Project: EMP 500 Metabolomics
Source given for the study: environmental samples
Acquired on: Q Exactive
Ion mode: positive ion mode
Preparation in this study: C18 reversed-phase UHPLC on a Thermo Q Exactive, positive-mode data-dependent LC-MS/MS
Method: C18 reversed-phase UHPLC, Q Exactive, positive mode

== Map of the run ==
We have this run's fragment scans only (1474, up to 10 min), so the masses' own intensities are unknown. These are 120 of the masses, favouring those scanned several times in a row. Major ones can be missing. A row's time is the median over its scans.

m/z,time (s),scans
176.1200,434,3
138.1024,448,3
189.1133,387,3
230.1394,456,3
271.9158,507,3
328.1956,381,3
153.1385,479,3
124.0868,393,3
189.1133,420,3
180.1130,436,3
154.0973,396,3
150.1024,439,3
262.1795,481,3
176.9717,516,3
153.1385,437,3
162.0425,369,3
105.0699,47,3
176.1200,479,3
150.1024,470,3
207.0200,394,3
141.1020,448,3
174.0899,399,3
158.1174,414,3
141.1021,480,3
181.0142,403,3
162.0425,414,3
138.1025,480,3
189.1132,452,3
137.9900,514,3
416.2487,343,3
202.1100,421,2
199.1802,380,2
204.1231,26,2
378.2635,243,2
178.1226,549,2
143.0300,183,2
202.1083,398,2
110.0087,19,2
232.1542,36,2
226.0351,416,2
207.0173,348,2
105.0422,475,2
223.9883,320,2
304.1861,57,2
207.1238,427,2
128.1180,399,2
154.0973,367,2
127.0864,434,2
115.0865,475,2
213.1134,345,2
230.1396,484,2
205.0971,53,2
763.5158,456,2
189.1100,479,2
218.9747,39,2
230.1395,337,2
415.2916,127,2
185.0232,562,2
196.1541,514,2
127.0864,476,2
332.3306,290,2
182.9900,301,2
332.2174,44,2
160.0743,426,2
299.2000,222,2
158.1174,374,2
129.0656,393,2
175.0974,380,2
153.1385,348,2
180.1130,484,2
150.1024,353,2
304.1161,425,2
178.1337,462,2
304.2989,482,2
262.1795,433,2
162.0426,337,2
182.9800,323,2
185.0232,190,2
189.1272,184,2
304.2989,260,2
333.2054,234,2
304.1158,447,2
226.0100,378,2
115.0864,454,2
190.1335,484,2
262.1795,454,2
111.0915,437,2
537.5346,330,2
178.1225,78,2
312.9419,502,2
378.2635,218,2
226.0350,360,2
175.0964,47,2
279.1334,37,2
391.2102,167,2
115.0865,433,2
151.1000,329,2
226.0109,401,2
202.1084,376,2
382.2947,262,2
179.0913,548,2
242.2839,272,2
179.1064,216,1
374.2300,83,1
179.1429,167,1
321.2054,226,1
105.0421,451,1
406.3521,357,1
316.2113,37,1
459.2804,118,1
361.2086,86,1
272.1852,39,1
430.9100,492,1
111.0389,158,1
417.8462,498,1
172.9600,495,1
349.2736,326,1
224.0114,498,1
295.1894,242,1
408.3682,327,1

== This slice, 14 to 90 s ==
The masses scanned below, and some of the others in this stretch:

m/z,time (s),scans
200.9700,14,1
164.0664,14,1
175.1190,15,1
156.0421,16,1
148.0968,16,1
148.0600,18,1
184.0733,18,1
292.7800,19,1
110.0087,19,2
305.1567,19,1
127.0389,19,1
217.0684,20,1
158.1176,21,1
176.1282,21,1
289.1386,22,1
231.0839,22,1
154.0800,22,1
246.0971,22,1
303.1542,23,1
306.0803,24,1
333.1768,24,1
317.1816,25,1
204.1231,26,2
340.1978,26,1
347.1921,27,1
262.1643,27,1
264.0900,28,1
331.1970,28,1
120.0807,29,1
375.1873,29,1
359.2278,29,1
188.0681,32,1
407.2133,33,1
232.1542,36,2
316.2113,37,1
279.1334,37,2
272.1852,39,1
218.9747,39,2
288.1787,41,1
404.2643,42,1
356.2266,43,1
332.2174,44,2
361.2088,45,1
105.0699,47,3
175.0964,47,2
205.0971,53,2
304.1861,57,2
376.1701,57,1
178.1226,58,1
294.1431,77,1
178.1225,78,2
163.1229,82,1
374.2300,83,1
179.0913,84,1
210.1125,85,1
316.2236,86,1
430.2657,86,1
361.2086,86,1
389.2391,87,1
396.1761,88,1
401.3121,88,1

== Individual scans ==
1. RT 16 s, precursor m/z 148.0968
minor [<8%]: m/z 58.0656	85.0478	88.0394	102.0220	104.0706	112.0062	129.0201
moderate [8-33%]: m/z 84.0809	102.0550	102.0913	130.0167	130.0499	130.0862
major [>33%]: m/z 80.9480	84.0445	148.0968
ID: Fragment formulas: 102.0550 C4H8NO2+, 84.0809 C5H10N+, 84.0445 C4H6NO+. Composition C6H14NO3+; not identified further. Class: Carboxylic acids and derivatives.

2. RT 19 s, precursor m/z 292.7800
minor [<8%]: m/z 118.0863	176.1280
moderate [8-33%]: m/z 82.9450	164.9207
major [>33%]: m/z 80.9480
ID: Reads as inorganic or metal-containing ion.

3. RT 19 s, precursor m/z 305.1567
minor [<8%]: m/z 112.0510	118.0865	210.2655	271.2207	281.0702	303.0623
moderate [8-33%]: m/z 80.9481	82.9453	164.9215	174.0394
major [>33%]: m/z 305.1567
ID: Best ion formula, uncertain: C12H26NaO7+. This ion alone may not settle the call.

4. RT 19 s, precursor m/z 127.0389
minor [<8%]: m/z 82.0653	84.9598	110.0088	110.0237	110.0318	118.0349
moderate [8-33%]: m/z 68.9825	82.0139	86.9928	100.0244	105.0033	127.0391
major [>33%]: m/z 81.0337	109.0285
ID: Composition C6H7O3+; not identified further. This scan alone may not settle the call.

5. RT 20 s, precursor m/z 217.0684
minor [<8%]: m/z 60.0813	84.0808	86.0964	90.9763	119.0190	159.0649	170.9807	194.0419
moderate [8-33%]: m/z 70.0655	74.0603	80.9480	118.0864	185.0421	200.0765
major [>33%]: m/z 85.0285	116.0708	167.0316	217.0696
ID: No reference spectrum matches. No confident formula. Mass differences fit CH4O to 185.0421. Fragments with one fitting formula: 74.0603 C3H8NO+, 70.0655 C4H8N+. Often a marker: 70.0655 (proline immonium); isomers are possible.

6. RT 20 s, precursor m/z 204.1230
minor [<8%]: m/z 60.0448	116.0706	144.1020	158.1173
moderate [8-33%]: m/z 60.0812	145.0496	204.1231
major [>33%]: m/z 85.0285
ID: Acetylcarnitine, C9H18NO4, [M]+, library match (level 2). SMILES [N+](C)(C)(C)CC(CC(=O)O)OC(C)=O

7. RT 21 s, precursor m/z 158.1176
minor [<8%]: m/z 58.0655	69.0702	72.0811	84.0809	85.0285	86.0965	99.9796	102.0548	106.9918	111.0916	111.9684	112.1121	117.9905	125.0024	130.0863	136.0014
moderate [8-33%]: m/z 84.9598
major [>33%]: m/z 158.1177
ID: Best ion formula, uncertain: C8H16NO2+.

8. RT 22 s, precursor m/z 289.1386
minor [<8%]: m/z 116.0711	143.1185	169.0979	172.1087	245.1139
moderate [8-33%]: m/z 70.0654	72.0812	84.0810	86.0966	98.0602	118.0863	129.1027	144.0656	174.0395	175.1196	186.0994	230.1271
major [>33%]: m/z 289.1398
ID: Peaks explained: 144.0656 C6H10NO3+, 98.0602 C5H8NO+. Best ion formula, uncertain: C12H21N2O6+. Class: Carboxylic acids and derivatives.
Possible structures for C12H20N2O6 [M+H]+ (probability): CNC(CCC(=O)NC(CCC(C)=O)C(=O)O)C(=O)O 20%; not listed 80%

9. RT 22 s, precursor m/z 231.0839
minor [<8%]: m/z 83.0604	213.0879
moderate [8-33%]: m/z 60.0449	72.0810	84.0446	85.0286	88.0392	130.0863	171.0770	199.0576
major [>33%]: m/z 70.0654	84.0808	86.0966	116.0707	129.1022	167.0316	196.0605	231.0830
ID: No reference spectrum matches. No confident formula. Mass differences fit CH4O to 199.0576. Fragments with one fitting formula: 88.0392 C3H6NO2+, 84.0808 C5H10N+, 84.0446 C4H6NO+, 72.0810 C4H10N+, 70.0654 C4H8N+. Often a marker: 84.0808 (lysine or pipecolate immonium), 70.0654 (proline immonium); isomers are possible.

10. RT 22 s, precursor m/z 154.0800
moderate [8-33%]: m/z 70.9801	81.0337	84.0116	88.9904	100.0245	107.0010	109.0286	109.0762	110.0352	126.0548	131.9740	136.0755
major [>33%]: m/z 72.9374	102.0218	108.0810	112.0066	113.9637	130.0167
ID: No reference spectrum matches. No confident formula.

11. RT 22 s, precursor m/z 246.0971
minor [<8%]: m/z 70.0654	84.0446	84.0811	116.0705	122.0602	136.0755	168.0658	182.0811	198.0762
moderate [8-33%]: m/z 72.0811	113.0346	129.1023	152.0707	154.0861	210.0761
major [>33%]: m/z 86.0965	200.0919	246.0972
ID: Likely formula C10H15NO6 ([M+H]+, ion C10H16NO6+).
Possible structures for C10H15NO6 [M+H]+ (probability): Mycosporine glycine, COC1=C(NCC(=O)O)CC(O)(CO)CC1=O 28%; not listed 72%

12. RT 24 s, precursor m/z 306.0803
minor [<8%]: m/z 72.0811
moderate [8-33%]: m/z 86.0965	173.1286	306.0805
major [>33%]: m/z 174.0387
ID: Composition C10H13N5NaO5+; not identified further. This ion alone may not settle the call.

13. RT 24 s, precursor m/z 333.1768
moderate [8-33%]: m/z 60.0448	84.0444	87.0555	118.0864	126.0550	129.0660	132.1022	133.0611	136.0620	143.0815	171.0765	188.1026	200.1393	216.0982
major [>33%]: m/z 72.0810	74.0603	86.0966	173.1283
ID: Likely formula C13H24N4O6 ([M+H]+, ion C13H25N4O6+).

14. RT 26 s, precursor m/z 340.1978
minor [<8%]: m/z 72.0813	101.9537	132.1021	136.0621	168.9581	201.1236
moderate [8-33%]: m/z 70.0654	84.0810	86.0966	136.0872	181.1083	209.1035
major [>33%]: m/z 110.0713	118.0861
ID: [M+H]+ of C15H25N5O4; a weak lead is CC(C)CC(N)C(=O)NC(Cc1cnc[nH]1)C(=O)NC(C)C(=O)O or something close to it. Class: Polypeptides.

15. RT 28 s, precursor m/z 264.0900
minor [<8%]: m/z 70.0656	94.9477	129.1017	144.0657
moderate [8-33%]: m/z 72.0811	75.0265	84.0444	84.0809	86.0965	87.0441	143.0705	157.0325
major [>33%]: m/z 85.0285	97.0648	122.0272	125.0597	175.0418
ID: Likely formula C10H17NO5S ([M+H]+, ion C10H18NO5S+).

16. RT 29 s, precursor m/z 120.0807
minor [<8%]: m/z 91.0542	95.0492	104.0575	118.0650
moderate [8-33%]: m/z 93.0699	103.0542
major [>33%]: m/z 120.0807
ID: Composition C8H10N+; not identified further.

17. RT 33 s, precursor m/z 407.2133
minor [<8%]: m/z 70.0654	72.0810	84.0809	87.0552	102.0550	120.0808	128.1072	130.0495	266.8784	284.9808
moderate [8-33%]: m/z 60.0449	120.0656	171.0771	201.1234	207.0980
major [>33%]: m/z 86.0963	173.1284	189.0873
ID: Likely formula C16H30N4O8 ([M+H]+, ion C16H31N4O8+).
Possible structures for C16H30N4O8 [M+H]+ (probability): CC(C)CC(NC(=O)C(N)CO)C(=O)NC(CO)C(=O)NC(C(=O)O)C(C)O (in silico) 12%; not listed 88%

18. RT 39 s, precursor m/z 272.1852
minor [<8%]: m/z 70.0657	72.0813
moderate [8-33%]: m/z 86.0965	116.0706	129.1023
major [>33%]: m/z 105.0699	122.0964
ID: Best ion formula, uncertain: C14H26NO4+.

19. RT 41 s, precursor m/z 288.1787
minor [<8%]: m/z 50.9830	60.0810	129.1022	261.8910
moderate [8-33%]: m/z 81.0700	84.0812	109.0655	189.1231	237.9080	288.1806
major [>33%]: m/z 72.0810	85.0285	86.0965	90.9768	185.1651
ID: acylcarnitine; CAR 7:1;O; C14H25NO5; [M+H]+.

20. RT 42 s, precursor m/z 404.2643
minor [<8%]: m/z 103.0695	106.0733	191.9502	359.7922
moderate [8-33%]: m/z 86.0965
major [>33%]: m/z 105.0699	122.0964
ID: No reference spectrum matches. Candidate ion formulas, none certain: C20H38NO7+ 0.41. Fragments with one fitting formula: 122.0964 C8H12N+, 105.0699 C8H9+, 86.0965 C5H12N+. Often a marker: 86.0965 (leucine or isoleucine immonium); isomers are possible.

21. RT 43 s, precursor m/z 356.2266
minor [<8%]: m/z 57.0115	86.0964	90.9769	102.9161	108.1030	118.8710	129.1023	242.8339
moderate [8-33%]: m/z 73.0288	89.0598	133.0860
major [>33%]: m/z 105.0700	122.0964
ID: Composition C15H34NO8+; not identified further. This scan alone may not settle the call.

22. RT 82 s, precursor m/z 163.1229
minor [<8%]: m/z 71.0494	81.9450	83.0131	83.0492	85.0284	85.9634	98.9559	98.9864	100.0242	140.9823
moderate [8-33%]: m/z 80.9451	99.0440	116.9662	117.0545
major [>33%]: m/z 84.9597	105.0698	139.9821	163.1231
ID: Composition C10H15N2+; not identified further. This scan alone may not settle the call. Much of the strong signal is not assigned to this ion.

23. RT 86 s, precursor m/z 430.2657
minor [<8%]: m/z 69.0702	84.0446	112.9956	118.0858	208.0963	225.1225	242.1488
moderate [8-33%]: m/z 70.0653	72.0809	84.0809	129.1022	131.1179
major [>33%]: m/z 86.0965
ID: Assigned product ions: 131.1179 C6H15N2O+, 86.0965 C5H12N+, 72.0809 C4H10N+. Likely formula C19H35N5O6 ([M+H]+, ion C19H36N5O6+). Class: Carboxylic acids and derivatives.
Possible structures for C19H35N5O6 [M+H]+ (probability): CC(C)CC(N)C(=O)NC(CCC(N)=O)C(=O)NC(C)C(=O)NC(C(=O)O)C(C)C 24%; CCC(C)C(N)C(=O)NC(CCC(N)=O)C(=O)NC(C)C(=O)NC(C(=O)O)C(C)C (in silico) 15%; not listed 61%

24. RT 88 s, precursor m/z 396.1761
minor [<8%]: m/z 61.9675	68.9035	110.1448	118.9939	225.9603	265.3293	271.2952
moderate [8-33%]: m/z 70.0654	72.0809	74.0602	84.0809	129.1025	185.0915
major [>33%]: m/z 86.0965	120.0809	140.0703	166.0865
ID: Assigned ions: 185.0915 C8H13N2O3+, 166.0865 C9H12NO2+, 140.0703 C7H10NO2+, 120.0809 C8H10N+, 86.0965 C5H12N+, 72.0809 C4H10N+. Likely formula C18H25N3O7 ([M+H]+, ion C18H26N3O7+).
Possible structures for C18H25N3O7 [M+H]+ (probability): Glu-Thr-Phe, CC(O)C(NC(=O)C(N)CCC(=O)O)C(=O)NC(Cc1ccccc1)C(=O)O 48%; Thr-Glu-Phe, CC(O)C(N)C(=O)NC(CCC(=O)O)C(=O)NC(Cc1ccccc1)C(=O)O 4%; not listed 48%

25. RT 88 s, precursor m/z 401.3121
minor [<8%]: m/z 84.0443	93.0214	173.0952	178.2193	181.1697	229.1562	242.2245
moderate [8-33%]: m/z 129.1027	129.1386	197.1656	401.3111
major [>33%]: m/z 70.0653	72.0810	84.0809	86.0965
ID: Best ion formula, uncertain: C20H41N4O4+.

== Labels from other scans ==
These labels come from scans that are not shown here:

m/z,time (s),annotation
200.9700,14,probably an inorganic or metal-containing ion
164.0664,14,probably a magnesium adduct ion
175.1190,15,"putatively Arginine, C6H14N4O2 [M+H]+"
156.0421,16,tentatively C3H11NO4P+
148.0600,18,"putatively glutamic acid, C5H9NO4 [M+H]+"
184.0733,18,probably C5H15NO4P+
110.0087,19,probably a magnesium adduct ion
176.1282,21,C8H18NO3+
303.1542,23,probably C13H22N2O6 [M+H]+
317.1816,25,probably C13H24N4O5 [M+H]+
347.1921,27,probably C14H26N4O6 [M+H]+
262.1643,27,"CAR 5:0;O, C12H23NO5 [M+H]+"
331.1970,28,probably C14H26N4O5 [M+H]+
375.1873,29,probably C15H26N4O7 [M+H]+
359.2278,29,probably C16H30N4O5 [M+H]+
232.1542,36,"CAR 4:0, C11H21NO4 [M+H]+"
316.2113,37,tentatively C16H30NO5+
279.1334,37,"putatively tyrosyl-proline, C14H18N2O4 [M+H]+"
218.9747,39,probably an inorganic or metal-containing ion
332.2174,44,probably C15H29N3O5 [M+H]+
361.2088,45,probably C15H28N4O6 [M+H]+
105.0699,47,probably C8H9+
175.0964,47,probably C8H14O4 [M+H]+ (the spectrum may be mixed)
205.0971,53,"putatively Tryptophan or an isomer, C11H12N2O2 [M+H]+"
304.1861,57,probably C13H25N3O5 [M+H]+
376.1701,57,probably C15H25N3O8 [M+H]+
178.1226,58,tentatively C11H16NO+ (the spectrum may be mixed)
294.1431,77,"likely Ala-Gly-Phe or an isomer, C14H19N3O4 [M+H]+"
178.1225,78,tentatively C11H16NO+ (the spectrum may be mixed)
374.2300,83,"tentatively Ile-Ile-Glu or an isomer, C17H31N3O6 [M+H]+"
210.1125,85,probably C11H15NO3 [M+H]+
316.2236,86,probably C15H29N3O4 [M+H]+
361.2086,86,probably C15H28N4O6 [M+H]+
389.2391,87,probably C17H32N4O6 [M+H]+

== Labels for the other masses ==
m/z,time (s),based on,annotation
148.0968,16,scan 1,C6H14NO3+
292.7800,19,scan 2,probably an inorganic or metal-containing ion
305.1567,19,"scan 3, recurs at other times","tentatively C12H26NaO7+ (perhaps background, or a peak's tail)"
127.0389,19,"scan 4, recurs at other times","probably C6H7O3+ (perhaps background, or a peak's tail)"
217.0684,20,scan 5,unassigned
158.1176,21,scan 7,tentatively C8H16NO2+
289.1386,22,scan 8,tentatively C12H21N2O6+
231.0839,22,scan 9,unassigned
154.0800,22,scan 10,unassigned
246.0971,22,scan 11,probably C10H15NO6 [M+H]+
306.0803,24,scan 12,probably C10H13N5NaO5+
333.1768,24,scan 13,probably C13H24N4O6 [M+H]+
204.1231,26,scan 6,"putatively Acetylcarnitine, C9H18NO4 [M]+"
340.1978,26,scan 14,"tentatively CC(C)CC(N)C(=O)NC(Cc1cnc[nH]1)C(=O)NC(C)C(=O)O or an isomer, C15H25N5O4 [M+H]+"
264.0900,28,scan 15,probably C10H17NO5S [M+H]+
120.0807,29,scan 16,C8H10N+
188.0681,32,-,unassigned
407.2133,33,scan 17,probably C16H30N4O8 [M+H]+
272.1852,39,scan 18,tentatively C14H26NO4+
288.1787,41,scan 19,"CAR 7:1;O, C14H25NO5 [M+H]+"
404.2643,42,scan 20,unassigned
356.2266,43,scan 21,probably C15H34NO8+
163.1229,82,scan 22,probably C10H15N2+ (the spectrum may be mixed)
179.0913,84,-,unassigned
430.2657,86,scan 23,probably C19H35N5O6 [M+H]+
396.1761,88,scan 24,probably C18H25N3O7 [M+H]+
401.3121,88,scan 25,tentatively C20H41N4O4+